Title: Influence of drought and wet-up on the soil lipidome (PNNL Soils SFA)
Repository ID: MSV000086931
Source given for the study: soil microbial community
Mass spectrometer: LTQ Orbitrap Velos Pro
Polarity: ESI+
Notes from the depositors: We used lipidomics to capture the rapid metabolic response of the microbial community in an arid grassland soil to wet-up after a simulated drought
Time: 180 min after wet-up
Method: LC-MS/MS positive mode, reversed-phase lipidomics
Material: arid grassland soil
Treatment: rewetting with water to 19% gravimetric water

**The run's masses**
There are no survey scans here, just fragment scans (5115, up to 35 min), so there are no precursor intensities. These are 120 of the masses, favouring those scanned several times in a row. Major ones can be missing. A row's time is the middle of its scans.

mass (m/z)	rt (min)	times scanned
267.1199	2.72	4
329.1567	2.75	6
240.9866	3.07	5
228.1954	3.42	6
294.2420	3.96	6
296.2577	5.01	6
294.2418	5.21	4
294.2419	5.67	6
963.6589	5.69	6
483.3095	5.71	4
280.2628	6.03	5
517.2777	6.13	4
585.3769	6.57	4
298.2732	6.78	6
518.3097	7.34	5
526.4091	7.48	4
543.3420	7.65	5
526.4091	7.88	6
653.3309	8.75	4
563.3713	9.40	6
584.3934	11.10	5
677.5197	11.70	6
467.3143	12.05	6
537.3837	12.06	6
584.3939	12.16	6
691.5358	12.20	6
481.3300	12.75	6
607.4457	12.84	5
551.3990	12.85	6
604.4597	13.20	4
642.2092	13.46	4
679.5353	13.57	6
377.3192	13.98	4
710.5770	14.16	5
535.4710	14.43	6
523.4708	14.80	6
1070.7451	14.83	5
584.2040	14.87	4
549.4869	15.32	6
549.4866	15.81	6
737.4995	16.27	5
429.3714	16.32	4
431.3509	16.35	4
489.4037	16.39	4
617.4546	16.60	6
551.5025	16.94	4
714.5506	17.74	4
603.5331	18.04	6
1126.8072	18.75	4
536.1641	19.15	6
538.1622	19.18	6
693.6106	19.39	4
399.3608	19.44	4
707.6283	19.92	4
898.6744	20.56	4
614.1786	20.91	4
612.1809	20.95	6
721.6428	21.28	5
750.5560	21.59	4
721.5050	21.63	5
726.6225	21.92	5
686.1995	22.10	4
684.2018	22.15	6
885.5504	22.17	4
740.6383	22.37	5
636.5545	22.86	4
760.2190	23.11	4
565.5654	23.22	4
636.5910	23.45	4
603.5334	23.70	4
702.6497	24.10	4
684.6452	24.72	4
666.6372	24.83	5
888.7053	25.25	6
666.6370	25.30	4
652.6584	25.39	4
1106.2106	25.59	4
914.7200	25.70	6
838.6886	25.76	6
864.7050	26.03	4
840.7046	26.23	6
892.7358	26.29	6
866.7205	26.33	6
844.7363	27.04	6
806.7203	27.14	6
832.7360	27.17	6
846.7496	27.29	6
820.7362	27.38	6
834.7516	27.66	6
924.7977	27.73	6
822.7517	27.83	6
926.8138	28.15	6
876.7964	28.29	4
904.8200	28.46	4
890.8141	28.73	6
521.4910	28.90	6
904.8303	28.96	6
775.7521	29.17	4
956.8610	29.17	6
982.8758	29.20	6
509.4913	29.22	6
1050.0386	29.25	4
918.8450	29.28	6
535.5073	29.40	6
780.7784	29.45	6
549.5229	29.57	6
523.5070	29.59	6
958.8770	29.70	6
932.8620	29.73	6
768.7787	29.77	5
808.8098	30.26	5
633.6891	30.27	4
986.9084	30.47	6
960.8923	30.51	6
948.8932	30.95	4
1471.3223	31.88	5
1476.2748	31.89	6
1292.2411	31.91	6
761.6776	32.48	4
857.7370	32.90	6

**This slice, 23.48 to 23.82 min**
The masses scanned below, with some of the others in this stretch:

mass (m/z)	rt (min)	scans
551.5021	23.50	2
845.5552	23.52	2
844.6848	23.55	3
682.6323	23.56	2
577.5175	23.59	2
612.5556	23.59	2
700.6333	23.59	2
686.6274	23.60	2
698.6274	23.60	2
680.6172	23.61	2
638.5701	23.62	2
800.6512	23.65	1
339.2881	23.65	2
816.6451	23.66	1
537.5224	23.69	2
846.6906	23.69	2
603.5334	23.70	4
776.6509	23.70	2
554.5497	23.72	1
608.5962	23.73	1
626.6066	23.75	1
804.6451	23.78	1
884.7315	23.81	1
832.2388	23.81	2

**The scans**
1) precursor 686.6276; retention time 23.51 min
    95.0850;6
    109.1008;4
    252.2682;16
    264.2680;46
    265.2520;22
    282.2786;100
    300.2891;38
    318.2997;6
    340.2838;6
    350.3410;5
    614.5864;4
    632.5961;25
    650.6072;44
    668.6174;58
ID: A weak lead: Cer 41:0;O5, C41H83NO6, [M+H]+.
Annotated peaks:
m/z 95.0850 C7H11+
m/z 109.1008 C8H13+
m/z 252.2682 C17H34N+
m/z 264.2680 C18H34N+
m/z 265.2520 C18H33O+
m/z 282.2786 C18H36NO+
m/z 300.2891 C18H38NO2+
m/z 318.2997 C18H40NO3+
m/z 340.2838 C20H38NO3+
m/z 350.3410 C23H44NO+
m/z 614.5864 C41H76NO2+
m/z 632.5961 C41H78NO3+ (3 H2O lost)
m/z 650.6072 C41H80NO4+ (2 H2O lost)
m/z 668.6174 C41H82NO5+ (H2O lost)

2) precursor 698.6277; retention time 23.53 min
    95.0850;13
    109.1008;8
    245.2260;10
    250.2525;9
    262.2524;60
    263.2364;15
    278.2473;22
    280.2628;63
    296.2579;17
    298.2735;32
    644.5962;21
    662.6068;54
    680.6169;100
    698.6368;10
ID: Likely formula C42H83NO6 ([M+H]+, ion C42H84NO6+).
Annotated peaks:
m/z 95.0850 C7H11+
m/z 109.1008 C8H13+
m/z 245.2260 C18H29+
m/z 250.2525 C17H32N+
m/z 262.2524 C18H32N+
m/z 263.2364 C18H31O+
m/z 278.2473 C18H32NO+
m/z 280.2628 C18H34NO+
m/z 296.2579 C18H34NO2+
m/z 298.2735 C18H36NO2+
m/z 644.5962 C42H78NO3+ (3 H2O lost)
m/z 662.6068 C42H80NO4+ (2 H2O lost)
m/z 680.6169 C42H82NO5+ (H2O lost)

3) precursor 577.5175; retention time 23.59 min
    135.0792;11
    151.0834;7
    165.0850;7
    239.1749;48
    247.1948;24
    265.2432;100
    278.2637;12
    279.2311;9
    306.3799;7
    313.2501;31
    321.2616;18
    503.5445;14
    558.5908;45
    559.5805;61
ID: Composition C37H69O4+; not identified further. This scan alone may not settle the call.

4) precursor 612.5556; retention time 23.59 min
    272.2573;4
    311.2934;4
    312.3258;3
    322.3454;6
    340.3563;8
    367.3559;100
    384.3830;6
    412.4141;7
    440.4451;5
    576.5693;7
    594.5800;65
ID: Reads as inorganic or metal-containing ion. This scan alone may not settle the call.

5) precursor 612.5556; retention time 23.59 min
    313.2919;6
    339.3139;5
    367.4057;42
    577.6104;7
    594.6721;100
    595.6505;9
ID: Reads as inorganic or metal-containing ion. This scan alone may not settle the call.

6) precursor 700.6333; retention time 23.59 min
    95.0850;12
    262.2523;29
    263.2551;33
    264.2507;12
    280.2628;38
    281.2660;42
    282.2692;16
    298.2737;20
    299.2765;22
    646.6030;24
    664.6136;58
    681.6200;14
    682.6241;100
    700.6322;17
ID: Best ion formula, uncertain: C42H84NO6+. What was isolated is the M+2 isotope of that ion.

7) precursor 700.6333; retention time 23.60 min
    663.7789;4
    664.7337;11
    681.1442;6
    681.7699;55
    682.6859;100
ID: Composition C42H84NO6+; not identified further. What was isolated is the M+2 isotope of that ion.

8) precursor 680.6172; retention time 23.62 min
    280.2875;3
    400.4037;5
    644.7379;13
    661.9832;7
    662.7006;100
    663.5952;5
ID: Reads as inorganic or metal-containing ion.

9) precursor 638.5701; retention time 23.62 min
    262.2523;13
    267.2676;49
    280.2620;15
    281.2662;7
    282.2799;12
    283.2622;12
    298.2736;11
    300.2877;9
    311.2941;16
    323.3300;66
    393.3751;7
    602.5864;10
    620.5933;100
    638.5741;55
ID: No confident formula. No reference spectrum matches.

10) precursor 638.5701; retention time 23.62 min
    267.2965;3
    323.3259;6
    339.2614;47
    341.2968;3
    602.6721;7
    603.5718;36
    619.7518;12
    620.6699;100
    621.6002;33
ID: Best ion formula, uncertain: C39H76NO5+. Some main peaks are unassigned, so the spectrum may be mixed.

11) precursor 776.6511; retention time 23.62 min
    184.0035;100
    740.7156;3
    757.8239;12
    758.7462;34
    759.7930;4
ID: Best ion formula, uncertain: C44H91NO7P+. This scan alone may not settle the call.

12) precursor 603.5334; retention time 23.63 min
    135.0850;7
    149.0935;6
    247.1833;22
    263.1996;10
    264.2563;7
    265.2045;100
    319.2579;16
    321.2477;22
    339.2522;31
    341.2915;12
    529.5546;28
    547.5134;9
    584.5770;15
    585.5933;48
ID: Best ion formula, uncertain: C39H71O4+. Some main peaks are unassigned, so the spectrum may be mixed.

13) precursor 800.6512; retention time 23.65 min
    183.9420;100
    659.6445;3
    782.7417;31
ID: Best ion formula, uncertain: C46H91NO7P+. This scan alone may not settle the call. Some main peaks are unassigned, so the spectrum may be mixed.

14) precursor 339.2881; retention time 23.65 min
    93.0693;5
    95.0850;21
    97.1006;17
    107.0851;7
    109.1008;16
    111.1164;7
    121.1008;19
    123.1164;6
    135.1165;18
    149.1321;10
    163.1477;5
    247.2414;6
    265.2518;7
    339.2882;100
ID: Composition C21H39O3+; not identified further. May be an in-source fragment.
Annotated peaks:
m/z 93.0693 C7H9+
m/z 95.0850 C7H11+
m/z 97.1006 C7H13+
m/z 107.0851 C8H11+
m/z 109.1008 C8H13+
m/z 111.1164 C8H15+
m/z 121.1008 C9H13+
m/z 123.1164 C9H15+
m/z 135.1165 C10H15+
m/z 149.1321 C11H17+ (C10H22O3 lost)
m/z 163.1477 C12H19+ (C9H20O3 lost)
m/z 247.2414 C18H31+ (C3H8O3 lost)
m/z 265.2518 C18H33O+ (C3H6O2 lost)
m/z 339.2882 precursor

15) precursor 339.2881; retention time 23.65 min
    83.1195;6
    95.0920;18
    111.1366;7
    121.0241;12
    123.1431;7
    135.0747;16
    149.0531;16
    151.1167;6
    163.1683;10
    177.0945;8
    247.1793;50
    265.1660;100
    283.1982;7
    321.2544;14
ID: Composition C21H39O3+; not identified further. This scan alone may not settle the call. Some main peaks are unassigned, so the spectrum may be mixed.

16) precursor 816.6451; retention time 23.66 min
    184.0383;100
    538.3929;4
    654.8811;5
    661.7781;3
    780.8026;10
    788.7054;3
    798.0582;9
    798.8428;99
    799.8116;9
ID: Best ion formula, uncertain: C46H91NO8P+. Likely class: Glycerophospholipids.
Annotated peaks:
m/z 184.0383 C11H6NO2+

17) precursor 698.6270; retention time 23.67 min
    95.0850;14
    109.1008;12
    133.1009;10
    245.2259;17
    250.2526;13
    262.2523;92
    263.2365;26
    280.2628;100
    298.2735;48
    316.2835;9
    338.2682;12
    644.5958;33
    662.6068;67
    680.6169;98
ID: Likely formula C42H83NO6 ([M+H]+, ion C42H84NO6+). Likely class: Sphingolipids.
Annotated peaks:
m/z 95.0850 C7H11+
m/z 109.1008 C8H13+
m/z 133.1009 C10H13+
m/z 245.2259 C18H29+
m/z 250.2526 C17H32N+
m/z 262.2523 C18H32N+
m/z 263.2365 C18H31O+
m/z 280.2628 C18H34NO+
m/z 298.2735 C18H36NO2+
m/z 316.2835 C18H38NO3+
m/z 338.2682 C20H36NO3+
m/z 644.5958 C42H78NO3+ (3 H2O lost)
m/z 662.6068 C42H80NO4+ (2 H2O lost)
m/z 680.6169 C42H82NO5+ (H2O lost)

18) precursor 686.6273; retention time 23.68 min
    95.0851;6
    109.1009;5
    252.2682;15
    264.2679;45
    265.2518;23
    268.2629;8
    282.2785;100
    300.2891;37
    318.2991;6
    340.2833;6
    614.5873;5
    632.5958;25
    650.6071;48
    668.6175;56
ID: A weak lead: Cer 41:0;O5, C41H83NO6, [M+H]+.
Annotated peaks:
m/z 95.0851 C7H11+
m/z 109.1009 C8H13+
m/z 252.2682 C17H34N+
m/z 264.2679 C18H34N+
m/z 265.2518 C18H33O+
m/z 268.2629 C17H34NO+
m/z 282.2785 C18H36NO+
m/z 300.2891 C18H38NO2+
m/z 318.2991 C18H40NO3+
m/z 340.2833 C20H38NO3+
m/z 614.5873 C41H76NO2+
m/z 632.5958 C41H78NO3+ (3 H2O lost)
m/z 650.6071 C41H80NO4+ (2 H2O lost)
m/z 668.6175 C41H82NO5+ (H2O lost)

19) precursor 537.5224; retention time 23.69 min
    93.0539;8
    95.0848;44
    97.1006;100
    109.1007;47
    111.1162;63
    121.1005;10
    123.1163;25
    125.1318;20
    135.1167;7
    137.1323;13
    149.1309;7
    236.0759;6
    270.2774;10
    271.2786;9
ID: Likely formula C35H68O3 ([M+H]+, ion C35H69O3+).
Annotated peaks:
m/z 93.0539 C3H9O3+
m/z 95.0848 C7H11+
m/z 97.1006 C7H13+
m/z 109.1007 C8H13+
m/z 111.1162 C8H15+
m/z 121.1005 C9H13+
m/z 123.1163 C9H15+
m/z 125.1318 C9H17+
m/z 135.1167 C10H15+
m/z 137.1323 C10H17+

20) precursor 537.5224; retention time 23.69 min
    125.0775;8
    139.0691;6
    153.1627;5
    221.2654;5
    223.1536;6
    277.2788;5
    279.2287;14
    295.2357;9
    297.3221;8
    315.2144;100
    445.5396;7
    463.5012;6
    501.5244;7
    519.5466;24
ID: Best ion formula, uncertain: C35H69O3+. This scan alone may not settle the call. Some main peaks are unassigned, so the spectrum may be mixed.

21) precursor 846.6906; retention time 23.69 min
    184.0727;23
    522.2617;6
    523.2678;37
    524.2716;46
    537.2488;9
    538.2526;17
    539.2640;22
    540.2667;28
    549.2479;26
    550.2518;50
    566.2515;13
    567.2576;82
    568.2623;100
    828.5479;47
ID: Best ion formula, uncertain: C48H97NO8P+. Some main peaks are unassigned, so the spectrum may be mixed.

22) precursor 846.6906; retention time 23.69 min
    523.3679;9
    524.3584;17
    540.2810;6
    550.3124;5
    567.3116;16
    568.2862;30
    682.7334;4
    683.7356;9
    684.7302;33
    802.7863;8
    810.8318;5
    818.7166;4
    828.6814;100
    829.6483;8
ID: Composition C48H97NO8P+; not identified further. Likely class: Glycerophospholipids.
Annotated peaks:
m/z 828.6814 C48H95NO7P+ (H2O lost)

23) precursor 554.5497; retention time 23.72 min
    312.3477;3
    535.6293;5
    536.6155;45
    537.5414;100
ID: Best ion formula, uncertain: C35H72NO3+. This scan alone may not settle the call. Some main peaks are unassigned, so the spectrum may be mixed.

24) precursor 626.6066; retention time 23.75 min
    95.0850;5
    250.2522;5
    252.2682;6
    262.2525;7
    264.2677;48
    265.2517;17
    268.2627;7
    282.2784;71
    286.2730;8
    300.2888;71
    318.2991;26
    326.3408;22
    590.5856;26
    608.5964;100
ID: A weak lead: Cer 39:0;O3, C39H79NO4, [M+H]+.
Annotated peaks:
m/z 95.0850 C7H11+
m/z 250.2522 C17H32N+
m/z 252.2682 C17H34N+
m/z 262.2525 C18H32N+
m/z 264.2677 C18H34N+
m/z 265.2517 C18H33O+
m/z 268.2627 C17H34NO+
m/z 282.2784 C18H36NO+
m/z 286.2730 C17H36NO2+
m/z 300.2888 C18H38NO2+
m/z 318.2991 C18H40NO3+
m/z 326.3408 C21H44NO+
m/z 590.5856 C39H76NO2+ (2 H2O lost)
m/z 608.5964 C39H78NO3+ (H2O lost)

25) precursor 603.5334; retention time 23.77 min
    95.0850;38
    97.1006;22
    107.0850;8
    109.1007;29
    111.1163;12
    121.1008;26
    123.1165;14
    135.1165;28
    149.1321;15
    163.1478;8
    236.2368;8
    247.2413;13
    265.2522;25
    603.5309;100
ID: Likely formula C39H72O5 ([M+H-H2O]+, ion C39H71O4+).
Annotated peaks:
m/z 95.0850 C7H11+
m/z 97.1006 C7H13+
m/z 107.0850 C8H11+
m/z 109.1007 C8H13+
m/z 111.1163 C8H15+
m/z 121.1008 C9H13+
m/z 123.1165 C9H15+
m/z 135.1165 C10H15+
m/z 149.1321 C11H17+
m/z 163.1478 C12H19+
m/z 247.2413 C18H31+
m/z 265.2522 C18H33O+
m/z 603.5309 precursor

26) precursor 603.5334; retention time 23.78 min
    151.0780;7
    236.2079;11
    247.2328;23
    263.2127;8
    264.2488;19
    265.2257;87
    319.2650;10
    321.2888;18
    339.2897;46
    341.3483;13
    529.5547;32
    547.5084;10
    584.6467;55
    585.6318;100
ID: Best ion formula, uncertain: C39H71O4+.

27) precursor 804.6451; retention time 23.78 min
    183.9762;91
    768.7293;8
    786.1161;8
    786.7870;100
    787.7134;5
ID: Best ion formula, uncertain: C45H91NO8P+.

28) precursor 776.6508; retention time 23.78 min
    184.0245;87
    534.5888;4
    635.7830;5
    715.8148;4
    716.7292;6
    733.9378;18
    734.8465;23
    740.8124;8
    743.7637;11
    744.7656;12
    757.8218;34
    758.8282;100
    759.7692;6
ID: Best ion formula, uncertain: C44H91NO7P+. This scan alone may not settle the call.

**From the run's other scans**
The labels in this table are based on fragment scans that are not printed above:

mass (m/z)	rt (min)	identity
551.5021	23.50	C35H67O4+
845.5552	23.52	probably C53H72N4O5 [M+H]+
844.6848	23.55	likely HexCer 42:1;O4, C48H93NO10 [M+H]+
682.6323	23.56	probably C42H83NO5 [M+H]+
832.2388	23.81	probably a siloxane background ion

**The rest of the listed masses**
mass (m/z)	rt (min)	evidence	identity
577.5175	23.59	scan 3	probably C37H69O4+
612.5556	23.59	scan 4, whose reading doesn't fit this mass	unlabelled
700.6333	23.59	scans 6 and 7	perhaps an isotope peak of C42H84NO6+
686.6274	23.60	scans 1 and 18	tentatively Cer 41:0;O5, C41H83NO6 [M+H]+
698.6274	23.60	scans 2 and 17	probably C42H83NO6 [M+H]+
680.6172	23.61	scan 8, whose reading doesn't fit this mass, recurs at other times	unlabelled (perhaps background, or a peak's tail)
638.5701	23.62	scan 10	tentatively C39H76NO5+ (the spectrum may be mixed)
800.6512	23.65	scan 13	tentatively C46H91NO7P+ (the spectrum may be mixed)
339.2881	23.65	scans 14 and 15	C21H39O3+
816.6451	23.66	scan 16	tentatively C46H91NO8P+
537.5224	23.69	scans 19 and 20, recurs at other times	probably C35H68O3 [M+H]+ (perhaps background, or a peak's tail)
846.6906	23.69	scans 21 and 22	tentatively C48H97NO8P+ (the spectrum may be mixed)
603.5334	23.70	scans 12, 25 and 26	probably C39H72O5 [M+H-H2O]+
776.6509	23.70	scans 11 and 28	tentatively C44H91NO7P+
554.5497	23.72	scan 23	tentatively C35H72NO3+ (the spectrum may be mixed)
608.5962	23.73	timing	probably [M+H-H2O]+ of the molecule that gives 626.6066 (tentatively Cer 39:0;O3)
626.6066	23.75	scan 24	tentatively Cer 39:0;O3, C39H79NO4 [M+H]+
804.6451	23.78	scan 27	tentatively C45H91NO8P+
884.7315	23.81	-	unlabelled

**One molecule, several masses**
- At 23.75 min, 2 masses probably come from one molecule, tentatively Cer 39:0;O3 (C39H79NO4): 626.6066 [M+H]+ and 608.5962 [M+H-H2O]+.